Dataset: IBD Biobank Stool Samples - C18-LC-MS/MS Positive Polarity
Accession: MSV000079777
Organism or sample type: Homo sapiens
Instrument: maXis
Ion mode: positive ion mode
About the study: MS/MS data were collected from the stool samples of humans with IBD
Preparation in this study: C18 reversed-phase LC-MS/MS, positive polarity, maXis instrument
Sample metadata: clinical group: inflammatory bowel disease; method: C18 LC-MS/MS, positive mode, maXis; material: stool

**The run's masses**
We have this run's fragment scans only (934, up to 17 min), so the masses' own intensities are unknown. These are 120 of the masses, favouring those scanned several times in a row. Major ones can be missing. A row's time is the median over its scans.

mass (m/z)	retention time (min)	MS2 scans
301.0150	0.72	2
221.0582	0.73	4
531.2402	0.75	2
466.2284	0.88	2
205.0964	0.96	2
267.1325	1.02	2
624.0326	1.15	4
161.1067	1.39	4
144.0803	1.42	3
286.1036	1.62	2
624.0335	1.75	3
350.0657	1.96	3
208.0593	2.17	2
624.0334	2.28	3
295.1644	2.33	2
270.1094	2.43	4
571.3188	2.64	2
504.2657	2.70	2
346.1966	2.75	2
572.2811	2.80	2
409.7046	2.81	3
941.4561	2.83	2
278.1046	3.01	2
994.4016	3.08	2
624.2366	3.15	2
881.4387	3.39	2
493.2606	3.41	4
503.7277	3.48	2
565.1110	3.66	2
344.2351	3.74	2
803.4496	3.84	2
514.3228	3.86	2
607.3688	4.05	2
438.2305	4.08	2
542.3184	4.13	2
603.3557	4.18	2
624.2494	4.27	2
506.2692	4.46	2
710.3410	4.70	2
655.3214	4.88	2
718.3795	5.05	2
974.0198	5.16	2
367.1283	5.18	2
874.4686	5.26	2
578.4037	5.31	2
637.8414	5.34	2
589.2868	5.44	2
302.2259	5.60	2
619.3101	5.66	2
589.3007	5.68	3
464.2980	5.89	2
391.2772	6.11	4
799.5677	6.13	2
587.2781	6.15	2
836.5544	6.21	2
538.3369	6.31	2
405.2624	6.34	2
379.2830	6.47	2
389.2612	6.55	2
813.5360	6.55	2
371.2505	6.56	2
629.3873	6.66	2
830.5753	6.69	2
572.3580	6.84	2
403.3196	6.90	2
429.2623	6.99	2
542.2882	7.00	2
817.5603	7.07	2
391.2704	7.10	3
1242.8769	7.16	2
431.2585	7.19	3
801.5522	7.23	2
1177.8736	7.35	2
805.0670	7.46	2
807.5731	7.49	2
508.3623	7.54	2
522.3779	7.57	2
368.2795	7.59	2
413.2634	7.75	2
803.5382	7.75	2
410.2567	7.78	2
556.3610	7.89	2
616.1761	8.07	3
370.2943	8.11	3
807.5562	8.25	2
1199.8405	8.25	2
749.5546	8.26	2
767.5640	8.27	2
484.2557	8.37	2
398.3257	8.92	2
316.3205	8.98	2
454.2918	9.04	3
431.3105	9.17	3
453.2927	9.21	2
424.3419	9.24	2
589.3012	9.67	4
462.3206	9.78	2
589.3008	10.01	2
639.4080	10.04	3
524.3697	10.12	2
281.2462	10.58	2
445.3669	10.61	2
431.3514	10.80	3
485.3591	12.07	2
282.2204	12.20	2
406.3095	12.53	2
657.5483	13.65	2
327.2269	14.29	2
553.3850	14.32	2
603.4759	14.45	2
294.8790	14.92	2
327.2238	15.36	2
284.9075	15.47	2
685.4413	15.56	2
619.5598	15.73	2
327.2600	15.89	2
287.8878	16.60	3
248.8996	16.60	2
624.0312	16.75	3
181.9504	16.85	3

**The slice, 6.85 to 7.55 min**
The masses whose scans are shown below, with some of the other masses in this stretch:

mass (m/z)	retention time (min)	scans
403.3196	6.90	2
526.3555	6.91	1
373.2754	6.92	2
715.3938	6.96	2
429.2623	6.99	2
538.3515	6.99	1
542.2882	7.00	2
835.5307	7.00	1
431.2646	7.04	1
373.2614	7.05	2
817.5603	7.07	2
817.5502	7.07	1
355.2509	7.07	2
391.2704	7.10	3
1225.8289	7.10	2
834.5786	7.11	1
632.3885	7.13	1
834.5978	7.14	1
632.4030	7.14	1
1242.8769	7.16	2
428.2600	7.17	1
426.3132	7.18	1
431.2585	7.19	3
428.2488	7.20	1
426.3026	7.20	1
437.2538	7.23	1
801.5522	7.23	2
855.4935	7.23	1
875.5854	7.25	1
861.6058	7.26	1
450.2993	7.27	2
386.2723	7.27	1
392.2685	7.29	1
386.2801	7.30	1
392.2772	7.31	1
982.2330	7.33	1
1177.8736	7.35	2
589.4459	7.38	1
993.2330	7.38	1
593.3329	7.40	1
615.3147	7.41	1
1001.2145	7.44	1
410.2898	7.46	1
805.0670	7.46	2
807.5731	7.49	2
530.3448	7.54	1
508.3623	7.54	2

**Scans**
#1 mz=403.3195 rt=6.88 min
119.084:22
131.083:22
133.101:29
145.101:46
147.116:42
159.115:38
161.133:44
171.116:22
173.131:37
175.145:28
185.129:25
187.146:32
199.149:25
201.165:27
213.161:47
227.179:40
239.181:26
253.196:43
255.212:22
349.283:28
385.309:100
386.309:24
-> The ion is C26H43O3+. A better scan would help confirm this.

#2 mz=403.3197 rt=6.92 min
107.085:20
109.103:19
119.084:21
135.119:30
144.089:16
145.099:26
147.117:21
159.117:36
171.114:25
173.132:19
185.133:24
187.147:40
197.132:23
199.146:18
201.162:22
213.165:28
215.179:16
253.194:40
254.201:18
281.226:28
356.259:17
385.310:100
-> The ion is C26H43O3+.

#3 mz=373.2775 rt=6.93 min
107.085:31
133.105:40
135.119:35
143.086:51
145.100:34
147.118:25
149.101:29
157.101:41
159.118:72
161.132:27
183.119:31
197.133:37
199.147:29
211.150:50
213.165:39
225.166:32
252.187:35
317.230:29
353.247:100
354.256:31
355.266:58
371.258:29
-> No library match. Candidate ion formulas, none certain: C21H41O3S+ 0.35. Mass differences fit H2O to 355.266. By mass alone: 161.132 C12H17+, 157.101 C12H13+, 145.100 C11H13+, 143.086 C11H11+, 107.085 C8H11+.

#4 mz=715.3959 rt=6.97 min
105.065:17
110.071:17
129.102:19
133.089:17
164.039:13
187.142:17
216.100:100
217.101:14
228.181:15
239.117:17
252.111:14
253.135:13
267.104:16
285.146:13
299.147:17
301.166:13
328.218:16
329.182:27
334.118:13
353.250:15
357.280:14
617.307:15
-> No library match. Formula: undetermined. By mass alone: 129.102 C6H13N2O+, 105.065 C3H9N2O2+.

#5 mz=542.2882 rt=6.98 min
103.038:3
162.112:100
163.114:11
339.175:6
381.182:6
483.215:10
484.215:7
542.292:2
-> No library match. Candidate ion formulas, none certain: C26H44N3O7S+ 0.10. Mass differences fit C3H9N to 483.215.

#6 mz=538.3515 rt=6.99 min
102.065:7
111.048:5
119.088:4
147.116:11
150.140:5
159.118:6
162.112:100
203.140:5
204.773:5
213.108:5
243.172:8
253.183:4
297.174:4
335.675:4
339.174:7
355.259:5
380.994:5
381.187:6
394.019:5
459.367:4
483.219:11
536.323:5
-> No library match. Formula: undetermined. By mass alone: 147.116 C11H15+, 102.065 C3H8N3O+.

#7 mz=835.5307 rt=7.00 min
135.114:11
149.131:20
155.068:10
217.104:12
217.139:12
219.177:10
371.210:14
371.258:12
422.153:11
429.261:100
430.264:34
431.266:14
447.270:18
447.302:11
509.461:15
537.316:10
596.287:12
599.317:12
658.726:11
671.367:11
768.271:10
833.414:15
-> Ion formula probably C43H80O13P+. Confidence 0.59.
Peak formulas, by exact mass:
149.131 = C11H17+
371.258 = C24H35O3+
537.316 = C26H50O9P+
599.317 = C27H52O12P+

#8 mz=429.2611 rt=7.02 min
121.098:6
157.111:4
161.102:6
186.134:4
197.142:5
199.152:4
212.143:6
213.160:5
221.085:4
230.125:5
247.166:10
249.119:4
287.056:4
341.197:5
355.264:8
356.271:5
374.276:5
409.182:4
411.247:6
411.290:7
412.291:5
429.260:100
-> Ion formula probably C24H38NaO5+.

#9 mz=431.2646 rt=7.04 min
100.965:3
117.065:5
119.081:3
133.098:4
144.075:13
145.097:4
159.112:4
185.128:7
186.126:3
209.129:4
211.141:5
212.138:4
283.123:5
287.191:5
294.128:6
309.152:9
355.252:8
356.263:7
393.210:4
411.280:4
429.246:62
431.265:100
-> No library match. Formula: undetermined. By mass alone: 144.075 C5H10N3O2+, 117.065 C4H9N2O2+.

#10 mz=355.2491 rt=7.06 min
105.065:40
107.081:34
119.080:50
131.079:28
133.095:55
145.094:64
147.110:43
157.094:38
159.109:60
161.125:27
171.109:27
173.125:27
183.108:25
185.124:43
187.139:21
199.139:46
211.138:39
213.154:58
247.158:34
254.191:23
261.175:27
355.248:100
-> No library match. Formula: undetermined. By mass alone: 119.080 C4H11N2O2+, 107.081 C3H11N2O2+, 105.065 C3H9N2O2+.

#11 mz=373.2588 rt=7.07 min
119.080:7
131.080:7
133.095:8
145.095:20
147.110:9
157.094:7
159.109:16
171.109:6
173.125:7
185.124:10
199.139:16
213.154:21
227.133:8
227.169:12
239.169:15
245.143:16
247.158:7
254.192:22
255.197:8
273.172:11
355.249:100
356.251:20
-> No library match. Candidate ion formulas, none certain: C21H33N4O2+ 0.17. Mass differences fit H2O to 355.249. By mass alone: 131.080 C5H11N2O2+, 119.080 C4H11N2O2+.

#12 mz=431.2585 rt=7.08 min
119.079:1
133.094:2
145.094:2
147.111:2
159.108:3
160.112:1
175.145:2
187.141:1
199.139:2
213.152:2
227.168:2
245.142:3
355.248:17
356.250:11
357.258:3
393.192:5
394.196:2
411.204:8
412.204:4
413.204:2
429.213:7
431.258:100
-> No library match. Formula: undetermined. Mass differences fit C2H2O3 to 357.258.

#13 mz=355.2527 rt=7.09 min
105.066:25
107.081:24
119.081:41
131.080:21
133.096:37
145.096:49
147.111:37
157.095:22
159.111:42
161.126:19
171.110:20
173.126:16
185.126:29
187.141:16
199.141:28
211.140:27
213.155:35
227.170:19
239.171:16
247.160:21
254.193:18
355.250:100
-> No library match. Formula: undetermined. By mass alone: 147.111 C6H15N2O2+, 145.096 C6H13N2O2+, 133.096 C5H13N2O2+, 131.080 C5H11N2O2+, 107.081 C3H11N2O2+.

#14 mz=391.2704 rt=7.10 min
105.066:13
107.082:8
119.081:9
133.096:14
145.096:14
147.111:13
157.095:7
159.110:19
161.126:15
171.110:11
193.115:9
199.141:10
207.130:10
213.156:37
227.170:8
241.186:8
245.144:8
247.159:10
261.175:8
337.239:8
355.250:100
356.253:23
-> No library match. Formula: undetermined. Mass differences fit 2 H2O to 355.250. By mass alone: 145.096 C6H13N2O2+, 133.096 C5H13N2O2+.

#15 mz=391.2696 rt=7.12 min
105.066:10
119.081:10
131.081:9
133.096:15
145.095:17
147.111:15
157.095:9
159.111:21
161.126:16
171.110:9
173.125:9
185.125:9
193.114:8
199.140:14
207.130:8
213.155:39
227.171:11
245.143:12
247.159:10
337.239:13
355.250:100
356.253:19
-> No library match. Formula: undetermined. By mass alone: 133.096 C5H13N2O2+, 131.081 C5H11N2O2+, 119.081 C4H11N2O2+.

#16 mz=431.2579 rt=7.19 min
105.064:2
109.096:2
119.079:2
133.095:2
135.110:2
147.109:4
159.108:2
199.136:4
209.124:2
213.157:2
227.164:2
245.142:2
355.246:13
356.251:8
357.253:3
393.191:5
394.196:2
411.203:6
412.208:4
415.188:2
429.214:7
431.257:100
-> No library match. Formula: undetermined.

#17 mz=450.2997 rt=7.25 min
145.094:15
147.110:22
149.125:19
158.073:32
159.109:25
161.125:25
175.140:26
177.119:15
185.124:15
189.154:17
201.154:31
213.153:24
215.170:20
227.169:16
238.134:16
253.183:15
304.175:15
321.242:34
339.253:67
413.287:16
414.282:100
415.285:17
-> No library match. Formula: undetermined.

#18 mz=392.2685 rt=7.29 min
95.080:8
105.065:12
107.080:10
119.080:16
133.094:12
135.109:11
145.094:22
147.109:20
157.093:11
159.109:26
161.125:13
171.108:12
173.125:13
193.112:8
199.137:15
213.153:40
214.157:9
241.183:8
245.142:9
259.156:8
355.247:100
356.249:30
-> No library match. Formula: undetermined. By mass alone: 107.080 C3H11N2O2+, 105.065 C3H9N2O2+.

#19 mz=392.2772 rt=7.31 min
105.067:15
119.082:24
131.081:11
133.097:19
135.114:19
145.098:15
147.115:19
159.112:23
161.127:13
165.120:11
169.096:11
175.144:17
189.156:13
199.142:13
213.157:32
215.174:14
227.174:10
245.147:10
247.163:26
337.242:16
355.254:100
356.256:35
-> Ion formula probably C23H38NO4+. Much of the strong signal is not assigned to this ion.

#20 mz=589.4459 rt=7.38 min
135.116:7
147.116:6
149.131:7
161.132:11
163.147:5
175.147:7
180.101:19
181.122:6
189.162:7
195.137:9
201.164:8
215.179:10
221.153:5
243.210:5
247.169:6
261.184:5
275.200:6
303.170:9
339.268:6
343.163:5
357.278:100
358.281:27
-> Ion formula probably C36H61O6+. Confidence 0.53.
Peak formulas, by exact mass:
135.116 = C10H15+
147.116 = C11H15+
149.131 = C11H17+
161.132 = C12H17+
163.147 = C12H19+
175.147 = C13H19+
181.122 = C11H17O2+
189.162 = C14H21+
195.137 = C12H19O2+
201.164 = C15H21+
215.179 = C16H23+
221.153 = C14H21O2+
243.210 = C18H27+
247.169 = C16H23O2+
261.184 = C17H25O2+
275.200 = C18H27O2+
339.268 = C24H35O+
357.278 = C24H37O2+

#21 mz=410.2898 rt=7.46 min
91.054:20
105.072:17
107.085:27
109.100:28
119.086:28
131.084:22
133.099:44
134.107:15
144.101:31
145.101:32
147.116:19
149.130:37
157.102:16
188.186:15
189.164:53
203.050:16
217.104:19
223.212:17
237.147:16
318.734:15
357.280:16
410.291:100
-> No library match. Formula: undetermined. By mass alone: 147.116 C11H15+, 145.101 C11H13+, 109.100 C8H13+, 107.085 C8H11+, 91.054 C7H7+. Commonly read as 91.054 (benzyl or tropylium), though other structures fit.

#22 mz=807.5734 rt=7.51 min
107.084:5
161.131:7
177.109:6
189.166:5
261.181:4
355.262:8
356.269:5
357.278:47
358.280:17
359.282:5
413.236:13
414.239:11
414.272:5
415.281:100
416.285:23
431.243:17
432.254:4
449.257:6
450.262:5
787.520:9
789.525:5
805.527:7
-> The ion is C48H80NaO8+. Confidence 1.00. Class: Steroids and steroid derivatives.
Peak formulas, by exact mass:
107.084 = C8H11+
161.131 = C12H17+
261.181 = C15H26NaO2+
355.262 = C24H35O2+
357.278 = C24H37O2+
431.243 = C25H35O6+

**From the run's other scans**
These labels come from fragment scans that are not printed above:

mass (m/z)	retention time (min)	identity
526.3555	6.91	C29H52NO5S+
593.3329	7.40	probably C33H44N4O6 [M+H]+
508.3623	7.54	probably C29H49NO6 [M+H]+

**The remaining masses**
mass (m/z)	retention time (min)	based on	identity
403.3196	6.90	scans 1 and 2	probably C26H43O3+
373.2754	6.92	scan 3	unknown
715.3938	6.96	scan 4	unknown
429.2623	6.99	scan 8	tentatively C24H38NaO5+
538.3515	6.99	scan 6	unknown
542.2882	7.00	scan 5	unknown
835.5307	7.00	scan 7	tentatively C43H80O13P+
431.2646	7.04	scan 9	unknown
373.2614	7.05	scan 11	unknown
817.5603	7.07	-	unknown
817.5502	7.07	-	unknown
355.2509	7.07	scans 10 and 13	unknown
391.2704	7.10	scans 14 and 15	unknown
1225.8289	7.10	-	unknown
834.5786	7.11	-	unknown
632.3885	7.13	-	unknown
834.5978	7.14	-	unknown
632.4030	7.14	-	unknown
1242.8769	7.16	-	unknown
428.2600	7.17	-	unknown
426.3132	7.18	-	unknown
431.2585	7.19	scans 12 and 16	unknown
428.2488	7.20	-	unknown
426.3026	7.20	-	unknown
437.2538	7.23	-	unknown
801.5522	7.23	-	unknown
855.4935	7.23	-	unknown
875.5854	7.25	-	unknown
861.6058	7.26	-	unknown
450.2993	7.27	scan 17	unknown
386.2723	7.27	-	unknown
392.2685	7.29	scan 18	unknown
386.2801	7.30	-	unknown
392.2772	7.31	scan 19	tentatively C23H38NO4+ (the spectrum may be mixed)
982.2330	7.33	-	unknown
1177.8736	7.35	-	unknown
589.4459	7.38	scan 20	tentatively C36H61O6+
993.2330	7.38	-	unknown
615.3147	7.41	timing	probably [M+Na]+ of the molecule that gives 593.3329 (C33H44N4O6)
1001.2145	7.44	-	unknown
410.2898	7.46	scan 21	unknown
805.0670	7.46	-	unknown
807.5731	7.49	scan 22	C48H80NaO8+
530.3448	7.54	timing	probably [M+Na]+ of the molecule that gives 508.3623 (C29H49NO6)

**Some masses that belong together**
- At 7.40 min, 2 masses probably come from one molecule, C33H44N4O6: 593.3329 [M+H]+ and 615.3147 [M+Na]+.
- At 7.54 min, 2 masses probably come from one molecule, C29H49NO6: 508.3623 [M+H]+ and 530.3448 [M+Na]+.